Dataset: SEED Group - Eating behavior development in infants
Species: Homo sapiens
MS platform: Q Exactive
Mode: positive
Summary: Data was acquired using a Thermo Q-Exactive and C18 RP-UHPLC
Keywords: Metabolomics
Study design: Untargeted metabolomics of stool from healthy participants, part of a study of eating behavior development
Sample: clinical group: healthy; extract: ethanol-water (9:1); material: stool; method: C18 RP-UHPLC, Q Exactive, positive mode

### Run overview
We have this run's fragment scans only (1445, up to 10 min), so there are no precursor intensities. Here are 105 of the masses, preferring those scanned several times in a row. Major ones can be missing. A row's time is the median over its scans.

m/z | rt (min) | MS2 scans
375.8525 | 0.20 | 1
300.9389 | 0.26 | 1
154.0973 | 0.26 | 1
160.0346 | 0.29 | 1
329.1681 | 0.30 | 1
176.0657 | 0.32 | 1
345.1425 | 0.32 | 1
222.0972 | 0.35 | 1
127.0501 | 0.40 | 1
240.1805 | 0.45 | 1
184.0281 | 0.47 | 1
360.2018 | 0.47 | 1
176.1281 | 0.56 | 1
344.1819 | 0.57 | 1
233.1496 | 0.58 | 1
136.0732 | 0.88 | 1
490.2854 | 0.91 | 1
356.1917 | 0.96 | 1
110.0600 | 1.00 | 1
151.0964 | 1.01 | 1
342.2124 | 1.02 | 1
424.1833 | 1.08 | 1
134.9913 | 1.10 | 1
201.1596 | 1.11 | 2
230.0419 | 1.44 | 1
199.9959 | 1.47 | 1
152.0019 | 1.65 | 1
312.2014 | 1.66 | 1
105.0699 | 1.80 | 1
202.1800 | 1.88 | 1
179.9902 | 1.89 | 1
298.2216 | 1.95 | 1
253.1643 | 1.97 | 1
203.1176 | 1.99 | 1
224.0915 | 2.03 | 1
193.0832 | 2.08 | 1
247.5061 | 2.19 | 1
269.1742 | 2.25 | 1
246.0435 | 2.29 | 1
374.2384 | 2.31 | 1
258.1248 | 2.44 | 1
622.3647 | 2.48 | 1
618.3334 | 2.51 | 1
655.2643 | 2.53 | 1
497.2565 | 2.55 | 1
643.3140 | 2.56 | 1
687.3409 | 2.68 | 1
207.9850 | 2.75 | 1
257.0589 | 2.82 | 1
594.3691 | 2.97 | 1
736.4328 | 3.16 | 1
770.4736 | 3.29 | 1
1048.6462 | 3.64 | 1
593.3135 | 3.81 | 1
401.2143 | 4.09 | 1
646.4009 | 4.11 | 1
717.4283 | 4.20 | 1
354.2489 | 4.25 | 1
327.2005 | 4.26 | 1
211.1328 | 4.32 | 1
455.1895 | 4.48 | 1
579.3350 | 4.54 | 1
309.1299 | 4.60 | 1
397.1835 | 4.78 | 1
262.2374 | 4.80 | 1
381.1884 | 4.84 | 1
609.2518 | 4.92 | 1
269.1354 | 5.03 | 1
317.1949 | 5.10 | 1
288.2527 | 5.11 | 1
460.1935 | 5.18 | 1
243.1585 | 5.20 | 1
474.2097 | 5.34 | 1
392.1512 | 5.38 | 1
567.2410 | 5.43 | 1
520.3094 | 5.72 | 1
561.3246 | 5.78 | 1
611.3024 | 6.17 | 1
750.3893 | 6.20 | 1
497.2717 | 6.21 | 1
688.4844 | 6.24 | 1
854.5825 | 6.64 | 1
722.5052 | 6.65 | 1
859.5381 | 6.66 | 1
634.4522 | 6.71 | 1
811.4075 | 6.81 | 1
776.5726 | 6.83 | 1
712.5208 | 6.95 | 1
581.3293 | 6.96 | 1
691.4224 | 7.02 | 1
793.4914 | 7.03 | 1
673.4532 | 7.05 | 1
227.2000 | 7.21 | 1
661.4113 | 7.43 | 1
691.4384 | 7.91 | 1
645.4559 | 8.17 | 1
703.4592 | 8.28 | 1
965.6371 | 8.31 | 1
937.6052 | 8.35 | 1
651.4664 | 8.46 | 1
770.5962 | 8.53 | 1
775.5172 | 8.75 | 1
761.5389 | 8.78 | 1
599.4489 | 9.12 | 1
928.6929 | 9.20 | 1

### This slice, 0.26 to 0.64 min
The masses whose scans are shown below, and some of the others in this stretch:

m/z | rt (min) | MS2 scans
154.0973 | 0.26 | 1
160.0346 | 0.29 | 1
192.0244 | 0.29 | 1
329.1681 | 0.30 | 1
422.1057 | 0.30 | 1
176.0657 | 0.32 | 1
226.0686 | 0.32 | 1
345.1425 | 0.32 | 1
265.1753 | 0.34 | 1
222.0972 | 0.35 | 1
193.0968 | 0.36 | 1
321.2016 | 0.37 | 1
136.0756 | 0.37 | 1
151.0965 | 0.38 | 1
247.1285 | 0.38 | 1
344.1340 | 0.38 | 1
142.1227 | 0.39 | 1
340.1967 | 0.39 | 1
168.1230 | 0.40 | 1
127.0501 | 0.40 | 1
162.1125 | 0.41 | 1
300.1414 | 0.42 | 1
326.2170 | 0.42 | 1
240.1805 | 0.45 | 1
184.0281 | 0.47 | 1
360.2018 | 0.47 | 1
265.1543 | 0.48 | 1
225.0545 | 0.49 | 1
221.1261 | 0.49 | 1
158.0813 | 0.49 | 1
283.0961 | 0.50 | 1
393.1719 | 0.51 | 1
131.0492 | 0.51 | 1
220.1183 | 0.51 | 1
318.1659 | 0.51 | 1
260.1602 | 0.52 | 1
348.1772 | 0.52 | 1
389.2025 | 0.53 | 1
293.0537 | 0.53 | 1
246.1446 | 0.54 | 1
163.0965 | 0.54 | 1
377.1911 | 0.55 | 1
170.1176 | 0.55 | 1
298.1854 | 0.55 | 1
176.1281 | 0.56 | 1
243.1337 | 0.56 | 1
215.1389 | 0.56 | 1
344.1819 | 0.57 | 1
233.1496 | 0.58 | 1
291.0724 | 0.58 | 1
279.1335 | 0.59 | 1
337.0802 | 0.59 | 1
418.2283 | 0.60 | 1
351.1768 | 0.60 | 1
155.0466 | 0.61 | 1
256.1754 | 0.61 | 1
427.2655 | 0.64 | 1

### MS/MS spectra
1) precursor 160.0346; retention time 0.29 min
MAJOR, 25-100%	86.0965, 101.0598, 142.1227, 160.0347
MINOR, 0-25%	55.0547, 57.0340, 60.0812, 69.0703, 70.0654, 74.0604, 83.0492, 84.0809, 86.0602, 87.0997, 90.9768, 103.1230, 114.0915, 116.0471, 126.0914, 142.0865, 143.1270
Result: No confident formula. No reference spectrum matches.

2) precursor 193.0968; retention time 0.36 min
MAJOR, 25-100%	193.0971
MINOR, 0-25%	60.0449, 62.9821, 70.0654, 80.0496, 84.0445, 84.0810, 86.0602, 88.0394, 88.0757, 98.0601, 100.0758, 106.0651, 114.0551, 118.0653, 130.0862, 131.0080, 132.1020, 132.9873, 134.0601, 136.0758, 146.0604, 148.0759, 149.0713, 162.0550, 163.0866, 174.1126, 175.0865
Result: [M+H]+ of C10H12N2O2, probably 3-Hydroxycotinine, CN1C(=O)C(O)CC1c1cccnc1. Likely class: Pyridines and derivatives.
Chance of each structure for C10H12N2O2 [M+H]+: 78% 3-Hydroxycotinine, CN1C(=O)C(O)CC1c1cccnc1 | 6% 4-hydroxy-1-methyl-5-pyridin-3-ylpyrrolidin-2-one, CN1C(=O)CC(O)C1c1cccnc1 | 5% 3-hydroxy-1-methyl-5-pyridin-4-ylpyrrolidin-2-one, CN1C(=O)C(O)CC1c1ccncc1 | 11% other
Peak formulas, by exact mass: 60.0449: C2H6NO+ | 70.0654: C4H8N+ pyrrolinium (proline/pyrrolidine immonium) | 80.0496: C5H6N+ | 84.0445: C4H6NO+ | 84.0810: C5H10N+ | 86.0602: C4H8NO+ | 88.0394: C3H6NO2+ | 88.0757: C4H10NO+ | 98.0601: C5H8NO+ (loss of C5H5NO) | 100.0758: C5H10NO+ (loss of C5H3NO) | 106.0651: C7H8N+ (loss of C3H5NO2) | 114.0551: C5H8NO2+ (loss of C5H5N) | 118.0653: C8H8N+ (loss of C2H5NO2) | 134.0601: C8H8NO+ (loss of C2H5NO) | 136.0758: C8H10NO+ (loss of C2H3NO) | 146.0604: C9H8NO+ (loss of CH5NO) | 148.0759: C9H10NO+ (loss of CH3NO) | 149.0713: C8H9N2O+ (loss of C2H4O) | 162.0550: C9H8NO2+ (loss of CH5N) | 163.0866: C9H11N2O+ (loss of CH2O) | 175.0865: C10H11N2O+ (loss of H2O) | 193.0971: precursor

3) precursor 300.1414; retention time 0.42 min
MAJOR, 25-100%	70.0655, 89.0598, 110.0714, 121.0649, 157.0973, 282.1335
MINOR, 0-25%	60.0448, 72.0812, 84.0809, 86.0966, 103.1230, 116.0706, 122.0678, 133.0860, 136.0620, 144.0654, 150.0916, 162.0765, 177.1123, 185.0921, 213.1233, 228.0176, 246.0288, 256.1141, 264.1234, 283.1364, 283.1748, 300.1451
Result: Ion C12H23NNaO6+, likely [M+Na]+ of C12H23NO6; structure open. Another ion of the same compound would help confirm this.
Peak formulas, by exact mass: 60.0448: C2H6NO+ | 70.0655: C4H8N+ | 84.0809: C5H10N+ | 86.0966: C5H12N+ | 89.0598: C4H9O2+ | 116.0706: C5H10NO2+ | 121.0649: C8H9O+ | 144.0654: C6H10NO3+ | 150.0916: C9H12NO+ | 162.0765: C6H12NO4+ | 177.1123: C8H17O4+ | 300.1451: precursor

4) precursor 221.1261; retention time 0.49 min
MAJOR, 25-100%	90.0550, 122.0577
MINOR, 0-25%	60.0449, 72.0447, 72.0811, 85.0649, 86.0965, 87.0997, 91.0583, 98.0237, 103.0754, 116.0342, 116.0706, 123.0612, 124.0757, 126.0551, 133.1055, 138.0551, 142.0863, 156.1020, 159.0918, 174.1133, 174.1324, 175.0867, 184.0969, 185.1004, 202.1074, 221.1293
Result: Ion formula C10H18N2NaO2+; adduct and structure open. Another ion of the same compound would help confirm this.
Peak formulas, by exact mass: 60.0449: C2H6NO+ | 72.0811: C4H10N+ | 86.0965: C5H12N+ | 90.0550: C3H8NO2+ | 116.0706: C5H10NO2+ | 122.0577: C5H9NNaO+ (loss of C5H9NO) | 124.0757: C7H10NO+ (loss of C3H8NNaO)

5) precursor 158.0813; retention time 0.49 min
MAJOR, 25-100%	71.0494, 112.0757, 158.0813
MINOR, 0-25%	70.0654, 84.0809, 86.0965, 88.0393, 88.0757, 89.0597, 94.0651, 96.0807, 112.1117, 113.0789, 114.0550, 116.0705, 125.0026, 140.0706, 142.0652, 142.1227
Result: Ion C7H12NO3+, likely [M+H]+ of C7H11NO3; structure open.
Peak formulas, by exact mass: 70.0654: C4H8N+ (loss of C3H4O3) | 71.0494: C4H7O+ (loss of C3H5NO2) | 86.0965: C5H12N+ (loss of C2O3) | 88.0393: C3H6NO2+ (loss of C4H6O) | 88.0757: C4H10NO+ (loss of C3H2O2) | 112.0757: C6H10NO+ (loss of CH2O2) | 140.0706: C7H10NO2+ (loss of H2O) | 158.0813: precursor

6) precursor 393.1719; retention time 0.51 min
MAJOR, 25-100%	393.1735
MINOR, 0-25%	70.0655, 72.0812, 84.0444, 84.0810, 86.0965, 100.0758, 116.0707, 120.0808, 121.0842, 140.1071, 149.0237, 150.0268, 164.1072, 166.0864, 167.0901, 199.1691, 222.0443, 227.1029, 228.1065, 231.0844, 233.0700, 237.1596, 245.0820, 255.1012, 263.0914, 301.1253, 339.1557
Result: Small ions: 164.1072 C10H14NO+, 140.1071 C8H14NO+, 120.0808 C8H10N+, 116.0707 C5H10NO2+, 100.0758 C5H10NO+, 86.0965 C5H12N+, 84.0810 C5H10N+, 84.0444 C4H6NO+, 72.0812 C4H10N+, 70.0655 C4H8N+. Commonly read as 120.0808 (phenylalanine immonium), 86.0965 (leucine or isoleucine immonium), 84.0810 (lysine or pipecolate immonium), though other structures fit. No confident formula. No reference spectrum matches.

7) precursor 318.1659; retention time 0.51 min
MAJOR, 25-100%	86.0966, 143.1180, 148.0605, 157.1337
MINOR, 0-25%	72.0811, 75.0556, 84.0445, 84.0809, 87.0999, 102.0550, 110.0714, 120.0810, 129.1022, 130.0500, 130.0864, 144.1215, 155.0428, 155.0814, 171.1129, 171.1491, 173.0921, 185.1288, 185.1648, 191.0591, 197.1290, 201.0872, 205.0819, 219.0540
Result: Ion C13H24N3O6+, likely [M+H]+ of C13H23N3O6; structure open. Likely class: Polypeptides.
Peak formulas, by exact mass: 72.0811: C4H10N+ | 84.0445: C4H6NO+ | 84.0809: C5H10N+ | 86.0966: C5H12N+ | 102.0550: C4H8NO2+ | 110.0714: C5H8N3+ | 130.0500: C5H8NO3+ | 143.1180: C7H15N2O+ | 148.0605: C5H10NO4+ | 157.1337: C8H17N2O+ | 171.1129: C8H15N2O2+ | 173.0921: C7H13N2O3+ | 185.1288: C9H17N2O2+ | 185.1648: C10H21N2O+ | 201.0872: C8H13N2O4+

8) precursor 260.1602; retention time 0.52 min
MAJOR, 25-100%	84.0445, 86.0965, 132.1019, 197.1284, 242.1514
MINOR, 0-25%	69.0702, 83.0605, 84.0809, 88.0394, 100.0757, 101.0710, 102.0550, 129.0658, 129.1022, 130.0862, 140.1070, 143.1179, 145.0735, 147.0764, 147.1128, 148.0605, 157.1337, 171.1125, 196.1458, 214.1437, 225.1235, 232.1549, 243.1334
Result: Ion C11H22N3O4+, likely [M+H]+ of C11H21N3O4; structure open. Likely class: Carboxylic acids and derivatives.
Chance of each structure for C11H21N3O4 [M+H]+: 10% Gln-Ile, CCC(C)C(NC(=O)C(N)CCC(N)=O)C(=O)O | 6% Gln-Leu, CC(C)CC(NC(=O)C(N)CCC(N)=O)C(=O)O | 84% other
Peak formulas, by exact mass: 69.0702: C5H9+ | 83.0605: C4H7N2+ | 84.0445: C4H6NO+ | 84.0809: C5H10N+ | 86.0965: C5H12N+ | 88.0394: C3H6NO2+ | 100.0757: C5H10NO+ | 101.0710: C4H9N2O+ | 129.0658: C5H9N2O2+ | 129.1022: C6H13N2O+ | 130.0862: C6H12NO2+ | 132.1019: C6H14NO2+ | 143.1179: C7H15N2O+ | 147.1128: C6H15N2O2+ | 157.1337: C8H17N2O+ | 197.1284: C10H17N2O2+ (loss of CH5NO2) | 243.1334: C11H19N2O4+ (loss of NH3)

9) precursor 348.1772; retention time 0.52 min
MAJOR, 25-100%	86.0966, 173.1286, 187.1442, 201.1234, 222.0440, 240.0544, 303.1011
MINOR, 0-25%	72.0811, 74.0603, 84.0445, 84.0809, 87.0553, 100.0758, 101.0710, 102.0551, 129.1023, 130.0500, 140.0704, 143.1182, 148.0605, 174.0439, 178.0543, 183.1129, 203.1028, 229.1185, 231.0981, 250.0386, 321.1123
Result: Ion C14H26N3O7+, likely [M+H]+ of C14H25N3O7; structure open.
Peak formulas, by exact mass: 72.0811: C4H10N+ | 74.0603: C3H8NO+ | 84.0445: C4H6NO+ | 84.0809: C5H10N+ | 86.0966: C5H12N+ | 87.0553: C3H7N2O+ | 100.0758: C5H10NO+ | 101.0710: C4H9N2O+ | 102.0551: C4H8NO2+ | 129.1023: C6H13N2O+ | 130.0500: C5H8NO3+ | 140.0704: C7H10NO2+ | 143.1182: C7H15N2O+ | 148.0605: C5H10NO4+ | 173.1286: C8H17N2O2+ | 183.1129: C9H15N2O2+ | 187.1442: C9H19N2O2+ | 201.1234: C9H17N2O3+ | 203.1028: C8H15N2O4+ | 229.1185: C10H17N2O4+ | 231.0981: C9H15N2O5+

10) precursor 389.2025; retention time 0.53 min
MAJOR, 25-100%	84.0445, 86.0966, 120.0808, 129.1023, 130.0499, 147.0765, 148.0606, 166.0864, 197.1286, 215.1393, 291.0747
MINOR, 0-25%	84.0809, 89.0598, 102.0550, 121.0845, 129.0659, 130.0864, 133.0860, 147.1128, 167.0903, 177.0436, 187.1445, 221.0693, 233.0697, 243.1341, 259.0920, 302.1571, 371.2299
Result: [M+H]+ of C16H28N4O7; a weak lead is Leu-Glu-Gln, CC(C)CC(N)C(=O)NC(CCC(=O)O)C(=O)NC(CCC(N)=O)C(=O)O or something close to it.
Peak formulas, by exact mass: 84.0445: C4H6NO+ | 84.0809: C5H10N+ | 86.0966: C5H12N+ | 89.0598: C4H9O2+ | 102.0550: C4H8NO2+ | 120.0808: C8H10N+ | 129.0659: C5H9N2O2+ | 129.1023: C6H13N2O+ | 130.0499: C5H8NO3+ | 130.0864: C6H12NO2+ | 147.0765: C5H11N2O3+ | 147.1128: C6H15N2O2+ | 148.0606: C5H10NO4+ | 166.0864: C9H12NO2+ | 187.1445: C9H19N2O2+ | 197.1286: C10H17N2O2+ | 215.1393: C10H19N2O3+ | 243.1341: C11H19N2O4+ | 259.0920: C10H15N2O6+

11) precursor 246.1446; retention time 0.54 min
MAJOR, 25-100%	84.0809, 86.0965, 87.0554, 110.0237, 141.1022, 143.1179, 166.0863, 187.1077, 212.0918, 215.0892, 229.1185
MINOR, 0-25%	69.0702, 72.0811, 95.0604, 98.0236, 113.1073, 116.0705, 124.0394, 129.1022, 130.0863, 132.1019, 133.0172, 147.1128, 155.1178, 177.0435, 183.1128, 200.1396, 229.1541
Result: Ion C10H20N3O4+, likely [M+H]+ of C10H19N3O4; structure open. Likely class: Carboxylic acids and derivatives.
Peak formulas, by exact mass: 69.0702: C5H9+ | 72.0811: C4H10N+ | 84.0809: C5H10N+ | 86.0965: C5H12N+ | 87.0554: C3H7N2O+ | 95.0604: C5H7N2+ | 98.0236: C4H4NO2+ | 110.0237: C5H4NO2+ | 113.1073: C6H13N2+ | 116.0705: C5H10NO2+ | 124.0394: C6H6NO2+ | 129.1022: C6H13N2O+ | 130.0863: C6H12NO2+ | 132.1019: C6H14NO2+ | 141.1022: C7H13N2O+ | 143.1179: C7H15N2O+ | 147.1128: C6H15N2O2+ (loss of C4H5NO2) | 155.1178: C8H15N2O+ (loss of C2H5NO3) | 166.0863: C9H12NO2+ | 183.1128: C9H15N2O2+ (loss of CH5NO2) | 187.1077: C8H15N2O3+ (loss of C2H5NO) | 200.1396: C9H18N3O2+ (loss of CH2O2) | 229.1185: C10H17N2O4+ (loss of NH3)

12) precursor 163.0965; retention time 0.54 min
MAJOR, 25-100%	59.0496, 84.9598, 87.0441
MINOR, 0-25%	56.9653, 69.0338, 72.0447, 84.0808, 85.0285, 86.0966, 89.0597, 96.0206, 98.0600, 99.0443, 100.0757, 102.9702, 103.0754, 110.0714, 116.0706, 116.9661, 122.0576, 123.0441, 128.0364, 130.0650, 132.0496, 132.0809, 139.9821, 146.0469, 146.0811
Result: Ion C7H15O4+, likely [M+H]+ of C7H14O4; structure open.
Peak formulas, by exact mass: 59.0496: C3H7O+ | 69.0338: C4H5O+ | 85.0285: C4H5O2+ | 87.0441: C4H7O2+ (loss of C3H8O2) | 89.0597: C4H9O2+ (loss of C3H6O2) | 99.0443: C5H7O2+ | 103.0754: C5H11O2+ (loss of C2H4O2)

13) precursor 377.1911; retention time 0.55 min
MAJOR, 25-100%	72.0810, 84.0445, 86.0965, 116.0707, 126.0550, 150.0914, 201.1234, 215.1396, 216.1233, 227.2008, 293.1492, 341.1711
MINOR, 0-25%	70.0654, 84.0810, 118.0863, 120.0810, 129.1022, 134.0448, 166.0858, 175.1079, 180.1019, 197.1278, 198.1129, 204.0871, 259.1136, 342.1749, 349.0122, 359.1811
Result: Ion C16H29N2O8+, likely [M+H]+ of C16H28N2O8; structure open.
Peak formulas, by exact mass: 70.0654: C4H8N+ | 72.0810: C4H10N+ | 84.0445: C4H6NO+ | 84.0810: C5H10N+ | 86.0965: C5H12N+ | 116.0707: C5H10NO2+ | 118.0863: C5H12NO2+ | 120.0810: C8H10N+ | 126.0550: C6H8NO2+ | 129.1022: C6H13N2O+ | 134.0448: C4H8NO4+ | 150.0914: C9H12NO+ | 166.0858: C9H12NO2+ | 175.1079: C7H15N2O3+ | 180.1019: C10H14NO2+ | 197.1278: C10H17N2O2+ | 198.1129: C10H16NO3+ | 201.1234: C9H17N2O3+ | 204.0871: C8H14NO5+ | 215.1396: C10H19N2O3+ | 216.1233: C10H18NO4+ | 227.2008: C14H27O2+ | 259.1136: C7H19N2O8+ | 293.1492: C15H21N2O4+ | 341.1711: C16H25N2O6+ (loss of 2 H2O) | 359.1811: C16H27N2O7+ (loss of H2O)

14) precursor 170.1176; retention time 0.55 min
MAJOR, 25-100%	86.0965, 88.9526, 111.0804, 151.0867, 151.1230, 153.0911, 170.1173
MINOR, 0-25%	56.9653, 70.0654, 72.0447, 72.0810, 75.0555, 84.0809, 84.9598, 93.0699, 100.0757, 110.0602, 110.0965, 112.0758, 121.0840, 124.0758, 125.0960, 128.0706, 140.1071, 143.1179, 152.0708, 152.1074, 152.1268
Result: Ion formula C9H16NO2+; adduct and structure open. May be an in-source fragment.
Peak formulas, by exact mass: 70.0654: C4H8N+ | 72.0447: C3H6NO+ (loss of C6H10O) | 72.0810: C4H10N+ (loss of C5H6O2) | 84.0809: C5H10N+ (loss of C4H6O2) | 86.0965: C5H12N+ (loss of C4H4O2) | 93.0699: C7H9+ (loss of C2H7NO2) | 100.0757: C5H10NO+ (loss of C4H6O) | 110.0602: C6H8NO+ (loss of C3H8O) | 110.0965: C7H12N+ (loss of C2H4O2) | 111.0804: C7H11O+ (loss of C2H5NO) | 112.0758: C6H10NO+ (loss of C3H6O) | 124.0758: C7H10NO+ (loss of C2H6O) | 125.0960: C8H13O+ (loss of CH3NO) | 128.0706: C6H10NO2+ (loss of C3H6) | 140.1071: C8H14NO+ (loss of CH2O) | 152.1074: C9H14NO+ (loss of H2O) | 153.0911: C9H13O2+ (loss of NH3) | 170.1173: precursor

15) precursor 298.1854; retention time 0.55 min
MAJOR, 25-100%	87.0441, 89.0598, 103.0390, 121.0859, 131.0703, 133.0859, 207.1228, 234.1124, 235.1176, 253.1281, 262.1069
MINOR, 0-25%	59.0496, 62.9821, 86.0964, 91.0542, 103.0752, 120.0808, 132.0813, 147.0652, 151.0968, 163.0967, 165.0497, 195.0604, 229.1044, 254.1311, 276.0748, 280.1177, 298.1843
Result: Ion C12H28NO7+, likely [M+NH4]+ of C12H24O7; structure open. Likely class: Carboxylic acids and derivatives.
Chance of each structure for C12H24O7 [M+NH4]+: 48% CCOC(=O)COCCOCCOCCOCCO | 52% other
Peak formulas, by exact mass: 59.0496: C3H7O+ | 87.0441: C4H7O2+ | 89.0598: C4H9O2+ | 91.0542: C7H7+ | 103.0390: C4H7O3+ | 103.0752: C5H11O2+ | 121.0859: C5H13O3+ | 131.0703: C6H11O3+ | 147.0652: C6H11O4+ | 151.0968: C6H15O4+ | 163.0967: C7H15O4+ | 207.1228: C9H19O5+ (loss of C3H9NO2) | 235.1176: C10H19O6+ | 253.1281: C10H21O7+ (loss of C2H7N) | 298.1843: precursor

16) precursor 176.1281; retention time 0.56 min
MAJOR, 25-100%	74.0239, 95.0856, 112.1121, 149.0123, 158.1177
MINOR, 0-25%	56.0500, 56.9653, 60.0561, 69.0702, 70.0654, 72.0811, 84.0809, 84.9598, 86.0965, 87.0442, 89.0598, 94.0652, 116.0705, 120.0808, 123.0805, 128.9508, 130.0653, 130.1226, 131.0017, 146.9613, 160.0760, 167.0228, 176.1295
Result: Ion C8H18NO3+, likely [M+H]+ of C8H17NO3; structure open. Likely class: Carboxylic acids and derivatives.
Chance of each structure for C8H17NO3 [M+H]+: 21% 2-amino-3-hydroxyoctanoic acid, CCCCCC(O)C(N)C(=O)O | 5% 2-amino-7-hydroxyoctanoic acid, CC(O)CCCCC(N)C(=O)O | 74% other
Peak formulas, by exact mass: 56.0500: C3H6N+ | 69.0702: C5H9+ | 70.0654: C4H8N+ | 72.0811: C4H10N+ | 74.0239: C2H4NO2+ | 84.0809: C5H10N+ (loss of C3H8O3) | 86.0965: C5H12N+ (loss of C3H6O3) | 87.0442: C4H7O2+ (loss of C4H11NO) | 89.0598: C4H9O2+ (loss of C4H9NO) | 94.0652: C6H8N+ | 95.0856: C7H11+ | 112.1121: C7H14N+ (loss of CH2O2 + H2O) | 116.0705: C5H10NO2+ (loss of C3H8O) | 123.0805: C8H11O+ (loss of 2 H2O + NH3) | 130.1226: C7H16NO+ (loss of CH2O2) | 158.1177: C8H16NO2+ (loss of H2O) | 176.1295: precursor

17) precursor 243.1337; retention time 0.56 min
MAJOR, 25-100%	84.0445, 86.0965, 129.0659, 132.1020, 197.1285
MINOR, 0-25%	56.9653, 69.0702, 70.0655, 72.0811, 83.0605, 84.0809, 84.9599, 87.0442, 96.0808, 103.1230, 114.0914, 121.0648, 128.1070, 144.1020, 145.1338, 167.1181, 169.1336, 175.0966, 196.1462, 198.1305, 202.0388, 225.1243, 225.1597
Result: Elutes with scan 8, and together they fit one molecule, C11H21N3O4, as [M+H]+ there and [M+H-NH3]+ here. So this ion is probably C11H19N2O4+.
Peak formulas, by exact mass: 69.0702: C5H9+ | 70.0655: C4H8N+ | 72.0811: C4H10N+ | 83.0605: C4H7N2+ | 84.0445: C4H6NO+ | 84.0809: C5H10N+ | 86.0965: C5H12N+ | 87.0442: C4H7O2+ | 114.0914: C6H12NO+ | 121.0648: C8H9O+ | 129.0659: C5H9N2O2+ | 132.1020: C6H14NO2+ | 175.0966: C8H15O4+ (loss of C3H4N2) | 197.1285: C10H17N2O2+ (loss of CH2O2) | 225.1243: C11H17N2O3+ (loss of H2O)

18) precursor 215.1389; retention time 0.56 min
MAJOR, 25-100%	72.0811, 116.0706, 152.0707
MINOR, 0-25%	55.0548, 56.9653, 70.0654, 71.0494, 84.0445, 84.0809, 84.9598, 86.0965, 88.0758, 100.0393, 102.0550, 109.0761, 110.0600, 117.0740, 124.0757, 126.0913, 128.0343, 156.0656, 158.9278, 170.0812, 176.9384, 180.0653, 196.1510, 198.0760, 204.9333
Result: Ion formula C10H19N2O3+; adduct and structure open. Likely class: Carboxylic acids and derivatives.
Peak formulas, by exact mass: 70.0654: C4H8N+ | 72.0811: C4H10N+ | 84.0445: C4H6NO+ | 86.0965: C5H12N+ | 109.0761: C6H9N2+ | 110.0600: C6H8NO+ | 116.0706: C5H10NO2+ (loss of C5H9NO) | 124.0757: C7H10NO+ (loss of C3H9NO2) | 126.0913: C7H12NO+ (loss of C3H7NO2) | 152.0707: C8H10NO2+ | 170.0812: C8H12NO3+ (loss of C2H7N)

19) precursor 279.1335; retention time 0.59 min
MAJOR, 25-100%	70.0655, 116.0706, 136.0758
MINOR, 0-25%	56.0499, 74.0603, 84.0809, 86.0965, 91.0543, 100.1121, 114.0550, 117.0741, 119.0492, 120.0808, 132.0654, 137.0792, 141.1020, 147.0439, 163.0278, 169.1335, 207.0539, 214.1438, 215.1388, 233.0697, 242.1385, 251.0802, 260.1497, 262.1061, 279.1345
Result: Formula C14H18N2O4, ion [M+H]+. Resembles tyrosyl-proline (NC(Cc1ccc(O)cc1)C(=O)N1CCCC1C(=O)O) but not peak for peak; possibly an isomer.
Peak formulas, by exact mass: 70.0655: C4H8N+ | 84.0809: C5H10N+ | 86.0965: C5H12N+ | 91.0543: C7H7+ | 114.0550: C5H8NO2+ | 116.0706: C5H10NO2+ | 119.0492: C8H7O+ | 120.0808: C8H10N+ | 136.0758: C8H10NO+ | 147.0439: C9H7O2+ | 279.1345: precursor

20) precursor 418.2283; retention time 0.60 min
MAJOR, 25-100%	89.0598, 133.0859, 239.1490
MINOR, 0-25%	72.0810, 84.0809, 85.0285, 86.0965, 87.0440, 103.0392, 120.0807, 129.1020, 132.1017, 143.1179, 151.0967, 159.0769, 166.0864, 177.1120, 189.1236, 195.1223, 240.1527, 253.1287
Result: Ion C16H36NO11+, likely [M+NH4]+ of C16H32O11; structure open. Likely class: Organooxygen compounds.
Chance of each structure for C16H32O11 [M+NH4]+: 20% OCCOCCOCCOCCOCCOC1OC(CO)C(O)C(O)C1O (in silico) | 80% other
Peak formulas, by exact mass: 89.0598: C4H9O2+ | 151.0967: C6H15O4+ | 166.0864: C9H12NO2+ | 177.1120: C8H17O4+ | 239.1490: C10H23O6+

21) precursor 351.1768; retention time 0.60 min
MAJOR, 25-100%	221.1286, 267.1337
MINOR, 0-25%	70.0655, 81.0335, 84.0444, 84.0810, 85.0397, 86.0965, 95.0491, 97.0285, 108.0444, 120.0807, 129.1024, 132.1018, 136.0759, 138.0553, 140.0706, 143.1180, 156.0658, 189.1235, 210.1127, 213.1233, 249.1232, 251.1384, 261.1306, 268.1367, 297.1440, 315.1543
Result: Ion C14H27N2O8+, likely [M+H]+ of C14H26N2O8; structure open.
Peak formulas, by exact mass: 70.0655: C4H8N+ | 85.0397: C3H5N2O+ | 86.0965: C5H12N+ | 95.0491: C6H7O+ | 108.0444: C6H6NO+ | 120.0807: C8H10N+ | 132.1018: C6H14NO2+ | 140.0706: C7H10NO2+ | 143.1180: C7H15N2O+ | 156.0658: C7H10NO3+ | 189.1235: C8H17N2O3+ | 210.1127: C11H16NO3+ | 213.1233: C10H17N2O3+ | 221.1286: C12H17N2O2+ | 267.1337: C13H19N2O4+ | 297.1440: C14H21N2O5+ (loss of 3 H2O) | 315.1543: C14H23N2O6+ (loss of 2 H2O)

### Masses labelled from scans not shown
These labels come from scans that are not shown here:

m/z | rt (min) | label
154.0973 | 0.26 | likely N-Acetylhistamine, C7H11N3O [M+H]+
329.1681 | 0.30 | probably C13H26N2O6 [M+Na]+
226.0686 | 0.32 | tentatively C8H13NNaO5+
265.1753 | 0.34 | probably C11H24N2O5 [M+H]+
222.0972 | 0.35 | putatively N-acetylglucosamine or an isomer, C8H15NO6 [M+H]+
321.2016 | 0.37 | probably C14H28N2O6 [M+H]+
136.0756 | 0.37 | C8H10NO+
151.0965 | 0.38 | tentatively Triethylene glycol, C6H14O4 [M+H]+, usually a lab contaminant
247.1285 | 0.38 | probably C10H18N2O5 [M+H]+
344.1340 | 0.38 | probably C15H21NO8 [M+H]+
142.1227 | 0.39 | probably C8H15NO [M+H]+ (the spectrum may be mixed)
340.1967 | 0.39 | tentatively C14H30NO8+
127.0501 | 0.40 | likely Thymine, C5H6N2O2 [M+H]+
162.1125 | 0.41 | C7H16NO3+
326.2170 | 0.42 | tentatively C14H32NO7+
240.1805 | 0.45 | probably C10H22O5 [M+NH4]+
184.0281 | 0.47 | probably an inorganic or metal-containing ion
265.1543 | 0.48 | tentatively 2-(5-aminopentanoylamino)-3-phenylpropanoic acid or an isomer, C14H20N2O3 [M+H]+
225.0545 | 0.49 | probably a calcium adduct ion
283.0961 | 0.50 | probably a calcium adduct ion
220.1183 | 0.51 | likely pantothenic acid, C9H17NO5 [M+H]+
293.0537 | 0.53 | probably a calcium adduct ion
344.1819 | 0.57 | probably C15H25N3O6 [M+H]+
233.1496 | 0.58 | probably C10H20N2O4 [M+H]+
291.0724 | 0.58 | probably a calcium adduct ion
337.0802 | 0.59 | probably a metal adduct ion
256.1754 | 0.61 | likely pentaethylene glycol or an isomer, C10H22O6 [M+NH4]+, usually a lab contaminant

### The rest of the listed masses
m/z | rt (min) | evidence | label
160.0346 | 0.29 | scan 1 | unassigned
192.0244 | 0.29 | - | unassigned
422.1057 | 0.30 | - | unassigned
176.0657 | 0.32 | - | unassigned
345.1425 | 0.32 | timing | probably [M+K]+ of the molecule that gives 329.1681 (C13H26N2O6)
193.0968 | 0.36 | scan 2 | likely 3-Hydroxycotinine, C10H12N2O2 [M+H]+
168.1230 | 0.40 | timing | probably [M+NH4]+ of the molecule that gives 151.0965 (tentatively Triethylene glycol), usually a lab contaminant
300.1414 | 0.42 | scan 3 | probably C12H23NO6 [M+Na]+
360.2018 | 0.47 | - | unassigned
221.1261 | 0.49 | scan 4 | probably C10H18N2NaO2+
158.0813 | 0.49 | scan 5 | probably C7H11NO3 [M+H]+
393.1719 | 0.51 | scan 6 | unassigned
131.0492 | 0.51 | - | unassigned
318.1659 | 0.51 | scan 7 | probably C13H23N3O6 [M+H]+
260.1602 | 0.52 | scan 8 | probably C11H21N3O4 [M+H]+
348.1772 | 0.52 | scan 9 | probably C14H25N3O7 [M+H]+
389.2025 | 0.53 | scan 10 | tentatively Leu-Glu-Gln or an isomer, C16H28N4O7 [M+H]+
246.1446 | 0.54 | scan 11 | probably C10H19N3O4 [M+H]+
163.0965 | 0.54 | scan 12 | probably C7H14O4 [M+H]+
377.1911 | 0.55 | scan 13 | probably C16H28N2O8 [M+H]+
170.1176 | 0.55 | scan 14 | C9H16NO2+
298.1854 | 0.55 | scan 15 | probably C12H24O7 [M+NH4]+
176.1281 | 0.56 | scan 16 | probably C8H17NO3 [M+H]+
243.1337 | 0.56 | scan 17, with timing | probably [M+H-NH3]+ of the molecule that gives 260.1602 (C11H21N3O4)
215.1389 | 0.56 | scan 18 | C10H19N2O3+
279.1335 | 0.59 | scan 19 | tentatively tyrosyl-proline or an isomer, C14H18N2O4 [M+H]+
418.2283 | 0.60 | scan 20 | probably C16H32O11 [M+NH4]+
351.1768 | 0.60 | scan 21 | probably C14H26N2O8 [M+H]+
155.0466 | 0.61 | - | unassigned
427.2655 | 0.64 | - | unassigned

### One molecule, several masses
- At 0.30 min, 2 masses probably come from one molecule, C13H26N2O6: 329.1681 [M+Na]+ and 345.1425 [M+K]+.
- At 0.38 min, 2 masses probably come from one molecule, tentatively Triethylene glycol (C6H14O4), usually a lab contaminant: 151.0965 [M+H]+ and 168.1230 [M+NH4]+.
- At 0.52 min, 2 masses probably come from one molecule, C11H21N3O4: 260.1602 [M+H]+ and 243.1337 [M+H-NH3]+.